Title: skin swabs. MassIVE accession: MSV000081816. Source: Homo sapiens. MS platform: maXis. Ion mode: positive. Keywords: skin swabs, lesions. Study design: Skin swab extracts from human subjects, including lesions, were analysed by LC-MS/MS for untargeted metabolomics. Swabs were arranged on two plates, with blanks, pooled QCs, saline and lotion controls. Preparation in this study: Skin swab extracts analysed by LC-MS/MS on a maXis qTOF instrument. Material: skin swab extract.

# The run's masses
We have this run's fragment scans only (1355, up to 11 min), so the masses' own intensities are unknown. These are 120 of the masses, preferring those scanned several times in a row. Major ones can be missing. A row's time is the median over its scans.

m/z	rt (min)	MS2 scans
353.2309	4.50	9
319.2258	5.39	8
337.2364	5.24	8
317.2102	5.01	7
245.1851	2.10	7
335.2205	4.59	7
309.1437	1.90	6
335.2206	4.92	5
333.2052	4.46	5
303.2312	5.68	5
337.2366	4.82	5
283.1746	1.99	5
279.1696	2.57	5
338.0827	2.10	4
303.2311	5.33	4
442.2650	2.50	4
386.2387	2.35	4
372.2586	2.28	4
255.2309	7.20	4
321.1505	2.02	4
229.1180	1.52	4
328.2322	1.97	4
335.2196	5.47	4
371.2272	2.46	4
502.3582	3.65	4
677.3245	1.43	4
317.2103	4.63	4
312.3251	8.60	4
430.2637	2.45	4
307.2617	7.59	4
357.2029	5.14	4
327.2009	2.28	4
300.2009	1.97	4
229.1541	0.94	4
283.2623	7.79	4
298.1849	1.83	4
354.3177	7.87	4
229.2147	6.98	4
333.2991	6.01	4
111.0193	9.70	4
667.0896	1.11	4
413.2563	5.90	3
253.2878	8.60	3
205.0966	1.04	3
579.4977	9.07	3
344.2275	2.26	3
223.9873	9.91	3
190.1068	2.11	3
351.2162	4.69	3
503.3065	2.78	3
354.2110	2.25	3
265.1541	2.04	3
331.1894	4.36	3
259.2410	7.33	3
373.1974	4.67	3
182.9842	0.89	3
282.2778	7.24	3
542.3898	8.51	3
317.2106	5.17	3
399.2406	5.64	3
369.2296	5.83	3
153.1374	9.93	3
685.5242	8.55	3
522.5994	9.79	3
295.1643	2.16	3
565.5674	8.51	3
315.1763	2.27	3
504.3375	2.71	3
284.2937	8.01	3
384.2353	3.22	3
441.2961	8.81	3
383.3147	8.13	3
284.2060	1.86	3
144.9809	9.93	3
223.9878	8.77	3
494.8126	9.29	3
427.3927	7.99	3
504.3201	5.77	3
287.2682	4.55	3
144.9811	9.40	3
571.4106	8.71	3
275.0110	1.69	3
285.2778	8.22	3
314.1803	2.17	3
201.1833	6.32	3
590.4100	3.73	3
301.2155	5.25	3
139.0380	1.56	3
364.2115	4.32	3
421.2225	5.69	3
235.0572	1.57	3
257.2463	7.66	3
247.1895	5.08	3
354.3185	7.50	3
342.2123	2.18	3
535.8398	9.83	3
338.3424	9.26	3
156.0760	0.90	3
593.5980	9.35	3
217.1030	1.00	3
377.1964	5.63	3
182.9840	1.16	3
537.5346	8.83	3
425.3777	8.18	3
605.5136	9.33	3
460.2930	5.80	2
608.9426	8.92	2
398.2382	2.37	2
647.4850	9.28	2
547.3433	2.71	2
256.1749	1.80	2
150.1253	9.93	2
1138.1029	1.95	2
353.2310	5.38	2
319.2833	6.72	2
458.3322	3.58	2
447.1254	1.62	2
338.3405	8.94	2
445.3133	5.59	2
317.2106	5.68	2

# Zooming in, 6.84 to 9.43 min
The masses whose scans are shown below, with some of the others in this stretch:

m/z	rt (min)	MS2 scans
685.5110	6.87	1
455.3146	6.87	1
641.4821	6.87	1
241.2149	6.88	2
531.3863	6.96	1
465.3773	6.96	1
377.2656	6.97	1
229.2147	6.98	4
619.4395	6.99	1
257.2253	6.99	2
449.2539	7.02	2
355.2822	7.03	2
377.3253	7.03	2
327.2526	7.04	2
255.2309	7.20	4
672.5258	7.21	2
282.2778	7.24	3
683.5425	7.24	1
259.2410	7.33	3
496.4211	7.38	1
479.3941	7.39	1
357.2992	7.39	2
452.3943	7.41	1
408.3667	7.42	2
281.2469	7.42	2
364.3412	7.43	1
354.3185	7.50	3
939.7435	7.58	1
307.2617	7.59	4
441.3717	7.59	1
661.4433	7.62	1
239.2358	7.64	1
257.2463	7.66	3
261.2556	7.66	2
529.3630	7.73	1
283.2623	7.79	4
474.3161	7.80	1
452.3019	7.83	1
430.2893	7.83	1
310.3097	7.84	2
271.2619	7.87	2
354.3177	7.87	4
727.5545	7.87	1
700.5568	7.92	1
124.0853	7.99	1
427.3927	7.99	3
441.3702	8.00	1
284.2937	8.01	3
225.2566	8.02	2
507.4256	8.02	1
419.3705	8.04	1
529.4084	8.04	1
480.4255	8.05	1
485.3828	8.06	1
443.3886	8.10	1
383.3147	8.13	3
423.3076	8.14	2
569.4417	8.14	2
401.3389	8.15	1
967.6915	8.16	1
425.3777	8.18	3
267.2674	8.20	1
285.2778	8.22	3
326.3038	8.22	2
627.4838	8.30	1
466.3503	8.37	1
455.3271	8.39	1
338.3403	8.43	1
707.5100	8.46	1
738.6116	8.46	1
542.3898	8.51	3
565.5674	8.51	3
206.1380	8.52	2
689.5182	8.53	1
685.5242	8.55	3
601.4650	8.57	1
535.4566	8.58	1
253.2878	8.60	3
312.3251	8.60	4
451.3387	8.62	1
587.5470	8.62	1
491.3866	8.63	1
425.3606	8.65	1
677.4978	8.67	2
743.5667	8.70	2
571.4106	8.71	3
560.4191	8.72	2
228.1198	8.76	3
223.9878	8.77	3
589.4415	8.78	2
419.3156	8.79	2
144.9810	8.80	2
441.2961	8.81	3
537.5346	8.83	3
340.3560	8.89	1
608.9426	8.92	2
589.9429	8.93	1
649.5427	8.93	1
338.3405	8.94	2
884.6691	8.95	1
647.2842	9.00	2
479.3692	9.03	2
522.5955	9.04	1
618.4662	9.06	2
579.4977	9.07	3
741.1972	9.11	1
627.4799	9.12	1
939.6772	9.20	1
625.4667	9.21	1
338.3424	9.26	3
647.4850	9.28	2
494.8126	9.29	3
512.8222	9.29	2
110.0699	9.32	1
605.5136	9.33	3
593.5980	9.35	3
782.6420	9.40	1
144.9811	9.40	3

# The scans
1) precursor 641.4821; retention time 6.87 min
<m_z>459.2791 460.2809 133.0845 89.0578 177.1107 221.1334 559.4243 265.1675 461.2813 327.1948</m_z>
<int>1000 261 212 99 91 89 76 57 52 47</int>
Ion C33H69O11+, likely [M+H]+ of C33H68O11; structure open. Estimated probability 0.91. Class: Organooxygen compounds.
Annotated peaks:
- 559.4243 = C31H59O8+
- 459.2791 = C20H43O11+
- 327.1948 = C21H27O3+
- 221.1334 = C17H17+
- 177.1107 = C8H17O4+
- 133.0845 = C6H13O3+
- 89.0578 = C4H9O2+
Possible structures for C33H68O11 [M+H]+ (probability):
- CCCCCCCCCCCC(C)OCCOCCOCCOCCOCCOCCOCCOCCOCCOCCO (0.24)
- C13-Alcohol-10-ethoxylate, CCCCCCCCCCCCCOCCOCCOCCOCCOCCOCCOCCOCCOCCOCCO (0.04)
- something else (0.72)

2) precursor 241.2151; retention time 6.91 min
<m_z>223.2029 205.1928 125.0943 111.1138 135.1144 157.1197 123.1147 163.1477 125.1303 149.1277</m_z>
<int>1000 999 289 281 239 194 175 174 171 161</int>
Ion C15H29O2+, likely [M+H]+ of C15H28O2; structure open. Estimated probability 0.92.
Annotated peaks:
- 223.2029 = C15H27O+ loss of H2O
- 205.1928 = C15H25+ loss of 2 H2O
- 163.1477 = C12H19+
- 125.0943 = C8H13O+
- 123.1147 = C9H15+

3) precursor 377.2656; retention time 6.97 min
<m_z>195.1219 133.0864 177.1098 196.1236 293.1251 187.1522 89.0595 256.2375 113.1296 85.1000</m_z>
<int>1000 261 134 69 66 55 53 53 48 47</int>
Ion formula C21H38NaO4+; adduct and structure open. This ion alone may not settle the call. Much of the strong signal is not assigned to this ion.

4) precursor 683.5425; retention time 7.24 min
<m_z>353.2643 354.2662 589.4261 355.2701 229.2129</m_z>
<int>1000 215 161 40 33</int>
Ion formula C38H76NaO8+; adduct and structure open. Estimated probability 0.99.

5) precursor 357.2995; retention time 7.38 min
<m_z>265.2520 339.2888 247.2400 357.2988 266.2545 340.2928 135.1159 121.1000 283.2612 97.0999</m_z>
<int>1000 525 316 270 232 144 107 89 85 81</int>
C21H40O4, [M+H]+: MG 18:1 or an isomer (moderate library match).
Annotated peaks:
- 357.2988 = C21H41O4+ (precursor)
- 339.2888 = C21H39O3+ loss of H2O
- 283.2612 = C18H35O2+ loss of C3H6O2
- 265.2520 = C18H33O+ loss of C3H8O3
- 247.2400 = C18H31+
- 135.1159 = C10H15+
- 121.1000 = C9H13+
- 97.0999 = C7H13+

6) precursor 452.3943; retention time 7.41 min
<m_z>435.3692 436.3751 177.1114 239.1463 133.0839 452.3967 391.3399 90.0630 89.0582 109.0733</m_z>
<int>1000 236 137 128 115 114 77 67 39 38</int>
Ion C24H54NO6+, likely [M+NH4]+ of C24H50O6; structure open. Estimated probability 0.95.
Annotated peaks:
- 452.3967 = C24H54NO6+ (precursor)
- 435.3692 = C24H51O6+ loss of NH3
- 391.3399 = C22H47O5+ loss of C2H7NO
- 239.1463 = C10H23O6+
Possible structures for C24H50O6 [M+NH4]+ (probability):
- CCCCCCCCCCCCCCOCCOCCOCCOCCOCCO (0.52)
- something else (0.48)

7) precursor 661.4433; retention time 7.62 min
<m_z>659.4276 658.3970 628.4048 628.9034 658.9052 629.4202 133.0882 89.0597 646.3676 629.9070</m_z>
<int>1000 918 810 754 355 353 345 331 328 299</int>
Precursor loses CH4O to 629.4202. Fragments with one fitting formula: 89.0597 C4H9O2+. Possible markers: 89.0597 (polyethylene glycol unit).

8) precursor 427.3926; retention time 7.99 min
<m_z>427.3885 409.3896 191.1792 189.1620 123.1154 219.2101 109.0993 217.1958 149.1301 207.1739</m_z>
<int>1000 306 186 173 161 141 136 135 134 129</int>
Ion formula C30H51O+; adduct and structure open.

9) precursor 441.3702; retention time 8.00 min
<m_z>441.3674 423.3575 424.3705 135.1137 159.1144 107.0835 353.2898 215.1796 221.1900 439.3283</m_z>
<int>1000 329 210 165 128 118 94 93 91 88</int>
Ion formula probably C30H49O2+.

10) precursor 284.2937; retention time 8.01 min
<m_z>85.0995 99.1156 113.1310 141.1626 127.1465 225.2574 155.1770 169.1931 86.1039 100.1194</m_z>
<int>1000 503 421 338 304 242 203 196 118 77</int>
Ion formula probably C18H38NO+. A better scan would help confirm this. Estimated probability 0.88.
Annotated peaks:
- 225.2574 = C16H33+ loss of C2H5NO
- 169.1931 = C12H25+
- 141.1626 = C10H21+
- 127.1465 = C9H19+
- 113.1310 = C8H17+
- 99.1156 = C7H15+
- 85.0995 = C6H13+

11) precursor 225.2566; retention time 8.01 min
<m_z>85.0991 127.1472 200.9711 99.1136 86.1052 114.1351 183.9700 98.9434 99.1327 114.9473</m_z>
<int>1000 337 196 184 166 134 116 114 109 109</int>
Ion formula C16H33+; adduct and structure open. A better scan would help confirm this. Much of the strong signal is not assigned to this ion.

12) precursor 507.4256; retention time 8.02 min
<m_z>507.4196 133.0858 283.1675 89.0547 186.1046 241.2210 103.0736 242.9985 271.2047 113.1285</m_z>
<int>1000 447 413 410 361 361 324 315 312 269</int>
Ion formula C28H59O7+; adduct and structure open. A better scan would help confirm this.

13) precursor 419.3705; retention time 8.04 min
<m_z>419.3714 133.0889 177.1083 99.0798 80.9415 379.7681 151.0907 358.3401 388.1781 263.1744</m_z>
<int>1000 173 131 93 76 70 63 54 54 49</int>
Ion formula probably C24H51O5+.

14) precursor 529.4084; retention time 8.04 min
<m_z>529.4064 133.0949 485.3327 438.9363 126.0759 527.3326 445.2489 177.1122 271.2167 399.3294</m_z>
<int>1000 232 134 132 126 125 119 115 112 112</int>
Ion formula C28H58NaO7+; adduct and structure open. This ion alone may not settle the call. Much of the strong signal is not assigned to this ion.

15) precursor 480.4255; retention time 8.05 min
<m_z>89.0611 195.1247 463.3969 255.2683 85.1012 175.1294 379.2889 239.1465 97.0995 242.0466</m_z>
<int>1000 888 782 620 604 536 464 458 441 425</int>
Ion formula C26H58NO6+; adduct and structure open. A better scan would help confirm this.

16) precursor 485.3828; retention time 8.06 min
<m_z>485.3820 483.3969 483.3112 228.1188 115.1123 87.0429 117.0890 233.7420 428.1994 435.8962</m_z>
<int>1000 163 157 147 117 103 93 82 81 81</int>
Ion formula probably C26H54NaO6+. This ion alone may not settle the call.

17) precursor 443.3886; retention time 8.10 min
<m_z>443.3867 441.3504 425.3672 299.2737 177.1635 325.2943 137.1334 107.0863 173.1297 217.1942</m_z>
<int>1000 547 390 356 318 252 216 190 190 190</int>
Ion formula probably C30H51O2+. Much of the strong signal is not assigned to this ion.

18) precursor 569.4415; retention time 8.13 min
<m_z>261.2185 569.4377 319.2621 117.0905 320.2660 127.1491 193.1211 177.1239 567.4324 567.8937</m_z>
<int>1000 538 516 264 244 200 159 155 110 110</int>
Fragments with one fitting formula: 127.1491 C9H19+. Tentative formulas, best first: C32H62N2O4P+, score 0.21.

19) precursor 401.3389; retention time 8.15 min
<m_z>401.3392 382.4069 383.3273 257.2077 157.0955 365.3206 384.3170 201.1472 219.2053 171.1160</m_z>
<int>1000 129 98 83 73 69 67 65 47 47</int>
Ion formula probably C27H45O2+. A better scan would help confirm this.

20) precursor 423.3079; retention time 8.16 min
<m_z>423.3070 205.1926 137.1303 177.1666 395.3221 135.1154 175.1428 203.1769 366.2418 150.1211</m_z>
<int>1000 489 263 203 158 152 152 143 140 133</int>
Ion formula C23H44NaO5+; adduct and structure open. This ion alone may not settle the call.

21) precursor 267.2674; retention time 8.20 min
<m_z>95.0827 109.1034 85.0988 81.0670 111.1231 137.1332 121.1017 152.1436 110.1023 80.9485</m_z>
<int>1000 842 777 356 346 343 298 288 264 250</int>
Fragments with one fitting formula: 137.1332 C10H17+.

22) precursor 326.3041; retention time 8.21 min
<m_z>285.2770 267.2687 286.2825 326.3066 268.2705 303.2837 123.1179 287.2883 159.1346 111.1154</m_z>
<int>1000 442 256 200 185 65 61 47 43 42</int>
Ion formula C20H40NO2+; adduct and structure open. Estimated probability 1.00.
Annotated peaks:
- 326.3066 = C20H40NO2+ (precursor)
- 285.2770 = C18H37O2+ loss of C2H3N
- 267.2687 = C18H35O+ loss of C2H5NO
- 123.1179 = C9H15+
- 111.1154 = C8H15+

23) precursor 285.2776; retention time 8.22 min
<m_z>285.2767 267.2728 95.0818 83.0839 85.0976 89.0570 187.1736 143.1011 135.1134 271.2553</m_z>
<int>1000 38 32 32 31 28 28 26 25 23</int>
Ion formula probably C18H37O2+.

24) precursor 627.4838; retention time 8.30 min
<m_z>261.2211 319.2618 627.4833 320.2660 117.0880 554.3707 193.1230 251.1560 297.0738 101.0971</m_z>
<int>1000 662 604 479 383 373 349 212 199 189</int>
Ion formula probably C36H67O8+. The call may need more than this one scan.

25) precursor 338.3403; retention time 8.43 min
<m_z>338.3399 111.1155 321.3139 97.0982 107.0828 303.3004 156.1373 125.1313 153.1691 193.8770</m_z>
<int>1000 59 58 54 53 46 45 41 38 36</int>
Ion formula probably C22H44NO+.

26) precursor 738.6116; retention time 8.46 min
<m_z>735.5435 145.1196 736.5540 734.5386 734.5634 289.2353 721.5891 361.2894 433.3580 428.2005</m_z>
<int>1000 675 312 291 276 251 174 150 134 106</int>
Precursor loses NH3 to 721.5891.

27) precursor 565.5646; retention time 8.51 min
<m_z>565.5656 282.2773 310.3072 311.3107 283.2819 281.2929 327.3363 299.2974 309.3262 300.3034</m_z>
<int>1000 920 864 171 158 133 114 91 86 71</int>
Likely N-[2-(hexadecanoylamino)ethyl]octadecanamide, CCCCCCCCCCCCCCCCCC(=O)NCCNC(=O)CCCCCCCCCCCCCCC or a close isomer (C36H72N2O2, [M+H]+). Estimated probability 0.71.
Annotated peaks:
- 565.5656 = C36H73N2O2+ (precursor)
- 327.3363 = C20H43N2O+
- 310.3072 = C20H40NO+
- 309.3262 = C20H41N2+
- 299.2974 = C19H39O2+
- 282.2773 = C18H36NO+
- 281.2929 = C18H37N2+

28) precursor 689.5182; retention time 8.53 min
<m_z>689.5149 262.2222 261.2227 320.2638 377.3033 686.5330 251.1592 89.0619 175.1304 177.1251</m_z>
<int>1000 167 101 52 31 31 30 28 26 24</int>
Ion formula probably C36H74NaO10+. This ion alone may not settle the call.

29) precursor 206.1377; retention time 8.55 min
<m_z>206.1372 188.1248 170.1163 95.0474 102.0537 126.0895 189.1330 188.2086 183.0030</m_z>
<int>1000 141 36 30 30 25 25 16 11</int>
Ion formula C9H20NO4+; adduct and structure open. A better scan would help confirm this.

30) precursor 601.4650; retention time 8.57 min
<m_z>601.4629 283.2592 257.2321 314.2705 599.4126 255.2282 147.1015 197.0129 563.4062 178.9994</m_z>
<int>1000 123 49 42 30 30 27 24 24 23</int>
Ion formula C32H66NaO8+; adduct and structure open. This ion alone may not settle the call.

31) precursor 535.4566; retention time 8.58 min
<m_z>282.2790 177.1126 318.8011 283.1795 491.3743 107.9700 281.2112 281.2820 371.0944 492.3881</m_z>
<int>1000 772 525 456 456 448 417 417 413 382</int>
Ion formula probably C30H63O7+. A better scan would help confirm this. Much of the strong signal is not assigned to this ion.

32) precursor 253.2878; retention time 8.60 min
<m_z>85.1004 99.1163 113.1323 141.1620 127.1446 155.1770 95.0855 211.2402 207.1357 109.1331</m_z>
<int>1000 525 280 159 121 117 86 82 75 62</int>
Ion formula C18H37+; adduct and structure open. Estimated probability 0.99.
Annotated peaks:
- 211.2402 = C15H31+ loss of C3H6
- 141.1620 = C10H21+
- 113.1323 = C8H17+
- 99.1163 = C7H15+
- 85.1004 = C6H13+

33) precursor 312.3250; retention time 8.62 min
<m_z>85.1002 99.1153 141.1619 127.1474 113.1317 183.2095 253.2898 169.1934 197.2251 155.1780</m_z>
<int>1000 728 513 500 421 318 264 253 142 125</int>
Ion formula C20H42NO+; adduct and structure open. Estimated probability 0.98.
Annotated peaks:
- 253.2898 = C18H37+ loss of C2H5NO
- 197.2251 = C14H29+
- 183.2095 = C13H27+
- 169.1934 = C12H25+
- 155.1780 = C11H23+
- 141.1619 = C10H21+
- 127.1474 = C9H19+
- 113.1317 = C8H17+
- 99.1153 = C7H15+
- 85.1002 = C6H13+

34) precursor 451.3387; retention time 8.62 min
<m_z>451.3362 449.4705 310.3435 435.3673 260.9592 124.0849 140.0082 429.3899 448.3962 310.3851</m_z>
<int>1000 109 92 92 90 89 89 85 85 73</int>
Ion formula probably C25H48NaO5+. This ion alone may not settle the call.

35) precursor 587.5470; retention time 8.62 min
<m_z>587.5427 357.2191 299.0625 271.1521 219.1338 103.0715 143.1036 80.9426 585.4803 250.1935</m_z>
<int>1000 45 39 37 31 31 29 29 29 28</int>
Ion formula C36H72N2NaO2+; adduct and structure open. This ion alone may not settle the call.

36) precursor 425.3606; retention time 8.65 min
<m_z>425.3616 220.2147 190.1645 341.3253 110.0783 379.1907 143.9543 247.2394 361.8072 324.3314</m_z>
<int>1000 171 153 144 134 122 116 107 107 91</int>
Ion formula C24H50NaO4+; adduct and structure open. This ion alone may not settle the call.

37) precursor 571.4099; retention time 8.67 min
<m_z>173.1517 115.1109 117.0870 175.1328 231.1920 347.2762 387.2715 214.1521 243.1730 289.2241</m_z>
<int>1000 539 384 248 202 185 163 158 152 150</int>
Unknown.

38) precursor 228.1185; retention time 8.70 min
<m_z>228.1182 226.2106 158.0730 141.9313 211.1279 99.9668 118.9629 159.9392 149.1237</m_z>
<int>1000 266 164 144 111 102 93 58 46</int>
Ion formula probably C9H19NNaO4+. This ion alone may not settle the call.

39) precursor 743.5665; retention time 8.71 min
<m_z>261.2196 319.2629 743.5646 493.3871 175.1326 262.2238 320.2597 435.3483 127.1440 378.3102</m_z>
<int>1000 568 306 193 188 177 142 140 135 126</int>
Ion formula probably C42H80O8P+. This ion alone may not settle the call. Estimated probability 0.56.
Annotated peaks:
- 743.5646 = C42H80O8P+ (precursor)
- 493.3871 = C30H53O5+
- 435.3483 = C27H47O4+
- 319.2629 = C21H35O2+
- 261.2196 = C18H29O+
- 175.1326 = C9H19O3+

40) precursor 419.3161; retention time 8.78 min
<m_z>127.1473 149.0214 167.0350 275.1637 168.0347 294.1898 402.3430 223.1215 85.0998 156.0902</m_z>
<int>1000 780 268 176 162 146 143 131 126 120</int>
Likely Diisononyl phthalate, CC(C)CCCCCCOC(=O)c1ccccc1C(=O)OCCCCCCC(C)C or a close isomer (C26H42O4, [M+H]+). Estimated probability 0.70. Class: Benzene and substituted derivatives. A better scan would help confirm this.
Annotated peaks:
- 275.1637 = C17H23O3+
- 167.0350 = C8H7O4+
- 149.0214 = C8H5O3+
- 127.1473 = C9H19+
- 85.0998 = C6H13+
Possible structures for C26H42O4 [M+H]+ (probability):
- Diisononyl phthalate, CC(C)CCCCCCOC(=O)c1ccccc1C(=O)OCCCCCCC(C)C (0.35)
- Bis(3,5,5-trimethylhexyl) phthalate, CC(CCOC(=O)c1ccccc1C(=O)OCCC(C)CC(C)(C)C)CC(C)(C)C (0.12)
- bis(3,3-dimethylheptan-2-yl) benzene-1,2-dicarboxylate, CCCCC(C)(C)C(C)OC(=O)c1ccccc1C(=O)OC(C)C(C)(C)CCCC (0.06)
- bis(4,5,5-trimethylhexyl) benzene-1,2-dicarboxylate, CC(CCCOC(=O)c1ccccc1C(=O)OCCCC(C)C(C)(C)C)C(C)(C)C (0.04)
- bis(4,6-dimethylheptyl) benzene-1,2-dicarboxylate, CC(C)CC(C)CCCOC(=O)c1ccccc1C(=O)OCCCC(C)CC(C)C (0.03)
- something else (0.40)

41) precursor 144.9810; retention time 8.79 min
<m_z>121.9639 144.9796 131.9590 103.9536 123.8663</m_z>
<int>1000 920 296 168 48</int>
Likely inorganic or metal-containing ion. Estimated probability 0.80.

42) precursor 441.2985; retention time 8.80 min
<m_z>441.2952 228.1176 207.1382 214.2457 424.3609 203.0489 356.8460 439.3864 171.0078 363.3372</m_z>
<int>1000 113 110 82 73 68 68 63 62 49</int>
Comes out with scan 40, and together they fit one molecule, C26H42O4, as [M+H]+ there and [M+Na]+ here. That would make the ion C26H42NaO4+.

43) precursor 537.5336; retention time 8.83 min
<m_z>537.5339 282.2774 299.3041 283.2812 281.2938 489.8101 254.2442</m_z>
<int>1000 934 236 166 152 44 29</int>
Tentatively N-[2-(hexadecanoylamino)ethyl]hexadecanamide, CCCCCCCCCCCCCCCC(=O)NCCNC(=O)CCCCCCCCCCCCCCC or a related isomer (C34H68N2O2, [M+H]+). Estimated probability 0.67. Class: Fatty Acyls.
Annotated peaks:
- 537.5339 = C34H69N2O2+ (precursor)
- 299.3041 = C18H39N2O+
- 282.2774 = C18H36NO+
- 281.2938 = C18H37N2+

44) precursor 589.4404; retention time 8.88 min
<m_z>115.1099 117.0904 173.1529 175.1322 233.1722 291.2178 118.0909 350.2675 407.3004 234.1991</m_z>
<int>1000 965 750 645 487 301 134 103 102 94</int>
Tentative formulas, best first: C31H61N2O8+, score 0.09.

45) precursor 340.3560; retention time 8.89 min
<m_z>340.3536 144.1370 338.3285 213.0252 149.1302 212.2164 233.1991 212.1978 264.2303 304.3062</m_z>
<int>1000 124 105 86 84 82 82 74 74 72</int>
Ion formula probably C22H46NO+. The call may need more than this one scan.

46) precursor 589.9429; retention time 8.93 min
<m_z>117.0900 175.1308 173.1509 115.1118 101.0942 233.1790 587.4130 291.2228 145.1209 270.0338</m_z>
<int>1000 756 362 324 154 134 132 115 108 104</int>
Unknown.

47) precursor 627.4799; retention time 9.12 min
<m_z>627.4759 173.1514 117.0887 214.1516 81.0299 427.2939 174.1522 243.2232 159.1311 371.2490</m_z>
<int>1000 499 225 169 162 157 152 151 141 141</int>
Not annotated.

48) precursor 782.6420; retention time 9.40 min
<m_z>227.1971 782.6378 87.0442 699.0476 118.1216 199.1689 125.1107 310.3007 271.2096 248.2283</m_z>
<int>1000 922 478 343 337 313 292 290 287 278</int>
Fragments with one fitting formula: 118.1216 C6H16NO+, 87.0442 C4H7O2+.

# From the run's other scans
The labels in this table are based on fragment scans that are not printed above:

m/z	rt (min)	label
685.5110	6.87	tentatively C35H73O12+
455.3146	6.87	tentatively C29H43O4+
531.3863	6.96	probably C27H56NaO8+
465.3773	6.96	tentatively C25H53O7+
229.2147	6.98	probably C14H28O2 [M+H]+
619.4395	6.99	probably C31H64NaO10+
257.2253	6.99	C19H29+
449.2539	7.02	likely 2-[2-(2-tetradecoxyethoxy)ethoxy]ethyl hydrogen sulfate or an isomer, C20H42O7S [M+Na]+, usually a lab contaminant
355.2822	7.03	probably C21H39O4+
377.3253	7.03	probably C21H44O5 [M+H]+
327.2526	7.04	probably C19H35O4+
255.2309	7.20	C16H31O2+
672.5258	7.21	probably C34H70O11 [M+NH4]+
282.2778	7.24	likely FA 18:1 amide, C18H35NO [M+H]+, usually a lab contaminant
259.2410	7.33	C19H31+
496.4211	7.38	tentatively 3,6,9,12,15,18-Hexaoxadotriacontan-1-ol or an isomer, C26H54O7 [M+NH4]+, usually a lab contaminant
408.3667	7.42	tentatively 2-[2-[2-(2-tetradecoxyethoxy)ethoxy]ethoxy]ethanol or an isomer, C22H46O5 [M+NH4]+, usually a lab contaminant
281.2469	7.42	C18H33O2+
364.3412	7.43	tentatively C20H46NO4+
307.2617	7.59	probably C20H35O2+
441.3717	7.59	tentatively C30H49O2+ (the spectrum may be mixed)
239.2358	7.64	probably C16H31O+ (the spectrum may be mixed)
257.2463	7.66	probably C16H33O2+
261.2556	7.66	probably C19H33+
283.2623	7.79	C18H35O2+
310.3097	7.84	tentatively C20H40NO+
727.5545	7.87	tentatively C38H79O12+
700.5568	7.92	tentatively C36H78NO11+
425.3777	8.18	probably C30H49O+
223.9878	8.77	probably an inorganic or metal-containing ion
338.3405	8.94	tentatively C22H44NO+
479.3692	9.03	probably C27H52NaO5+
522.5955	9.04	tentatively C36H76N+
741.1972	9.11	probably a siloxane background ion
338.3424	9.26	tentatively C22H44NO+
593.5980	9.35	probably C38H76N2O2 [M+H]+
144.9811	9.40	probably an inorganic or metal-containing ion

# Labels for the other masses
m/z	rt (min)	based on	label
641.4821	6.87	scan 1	probably C33H68O11 [M+H]+
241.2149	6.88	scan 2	probably C15H28O2 [M+H]+
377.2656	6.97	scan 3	probably C21H38NaO4+ (the spectrum may be mixed)
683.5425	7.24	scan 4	C38H76NaO8+
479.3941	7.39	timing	probably [M+H]+ of the molecule that gives 496.4211 (tentatively 3,6,9,12,15,18-Hexaoxadotriacontan-1-ol or an isomer), usually a lab contaminant
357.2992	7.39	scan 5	tentatively MG 18:1 or an isomer, C21H40O4 [M+H]+
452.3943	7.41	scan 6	probably C24H50O6 [M+NH4]+
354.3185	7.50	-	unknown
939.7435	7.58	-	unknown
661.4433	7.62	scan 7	unknown
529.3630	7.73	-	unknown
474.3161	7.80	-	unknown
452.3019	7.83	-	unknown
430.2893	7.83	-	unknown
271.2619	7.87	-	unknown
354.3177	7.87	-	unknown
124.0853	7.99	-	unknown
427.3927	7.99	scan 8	probably C30H51O+
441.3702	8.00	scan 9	tentatively C30H49O2+
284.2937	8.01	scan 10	tentatively C18H38NO+
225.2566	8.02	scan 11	probably C16H33+ (the spectrum may be mixed)
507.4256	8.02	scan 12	probably C28H59O7+
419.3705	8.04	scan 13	tentatively C24H51O5+
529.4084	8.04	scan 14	probably C28H58NaO7+ (the spectrum may be mixed)
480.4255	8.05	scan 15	probably C26H58NO6+
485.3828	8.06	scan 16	tentatively C26H54NaO6+
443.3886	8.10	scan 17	tentatively C30H51O2+ (the spectrum may be mixed)
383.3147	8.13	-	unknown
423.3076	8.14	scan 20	probably C23H44NaO5+
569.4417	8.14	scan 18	unknown
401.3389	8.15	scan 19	tentatively C27H45O2+
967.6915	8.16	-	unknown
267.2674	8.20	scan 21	unknown
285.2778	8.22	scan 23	tentatively C18H37O2+
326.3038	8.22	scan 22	C20H40NO2+
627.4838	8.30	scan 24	tentatively C36H67O8+
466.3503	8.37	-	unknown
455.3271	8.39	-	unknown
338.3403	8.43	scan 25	tentatively C22H44NO+
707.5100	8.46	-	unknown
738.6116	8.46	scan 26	unknown
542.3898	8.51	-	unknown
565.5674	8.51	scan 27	likely N-[2-(hexadecanoylamino)ethyl]octadecanamide or an isomer, C36H72N2O2 [M+H]+, usually a lab contaminant
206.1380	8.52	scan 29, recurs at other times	probably C9H20NO4+ (perhaps background, or a peak's tail)
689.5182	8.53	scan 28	tentatively C36H74NaO10+
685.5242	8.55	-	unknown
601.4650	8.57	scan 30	probably C32H66NaO8+
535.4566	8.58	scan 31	tentatively C30H63O7+ (the spectrum may be mixed)
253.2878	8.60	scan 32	C18H37+
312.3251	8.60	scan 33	C20H42NO+
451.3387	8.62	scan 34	tentatively C25H48NaO5+
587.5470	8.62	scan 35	probably C36H72N2NaO2+
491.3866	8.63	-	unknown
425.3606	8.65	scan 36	probably C24H50NaO4+
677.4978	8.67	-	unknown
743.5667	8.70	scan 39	tentatively C42H80O8P+
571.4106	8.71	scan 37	unknown
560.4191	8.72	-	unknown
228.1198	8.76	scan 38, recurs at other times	tentatively C9H19NNaO4+ (perhaps background, or a peak's tail)
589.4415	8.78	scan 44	unknown
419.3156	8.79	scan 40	likely Diisononyl phthalate or an isomer, C26H42O4 [M+H]+, usually a lab contaminant
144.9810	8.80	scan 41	probably an inorganic or metal-containing ion
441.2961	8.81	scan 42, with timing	probably [M+Na]+ of the molecule that gives 419.3156 (likely Diisononyl phthalate or an isomer), usually a lab contaminant
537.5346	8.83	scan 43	tentatively N-[2-(hexadecanoylamino)ethyl]hexadecanamide or an isomer, C34H68N2O2 [M+H]+, usually a lab contaminant
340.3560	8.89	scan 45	tentatively C22H46NO+
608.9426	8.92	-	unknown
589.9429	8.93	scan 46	unknown
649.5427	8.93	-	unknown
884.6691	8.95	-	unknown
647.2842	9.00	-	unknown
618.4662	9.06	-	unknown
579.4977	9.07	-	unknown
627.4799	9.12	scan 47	unknown
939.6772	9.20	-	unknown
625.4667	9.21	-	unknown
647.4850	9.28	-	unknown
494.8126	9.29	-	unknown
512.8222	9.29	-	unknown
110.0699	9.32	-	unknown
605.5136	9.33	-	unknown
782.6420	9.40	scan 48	unknown

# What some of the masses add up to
- At 7.38 min, 2 masses probably come from one molecule, tentatively 3,6,9,12,15,18-Hexaoxadotriacontan-1-ol or an isomer (C26H54O7), usually a lab contaminant: 496.4211 [M+NH4]+ and 479.3941 [M+H]+.
- At 8.79 min, 2 masses probably come from one molecule, likely Diisononyl phthalate or an isomer (C26H42O4), usually a lab contaminant: 419.3156 [M+H]+ and 441.2961 [M+Na]+.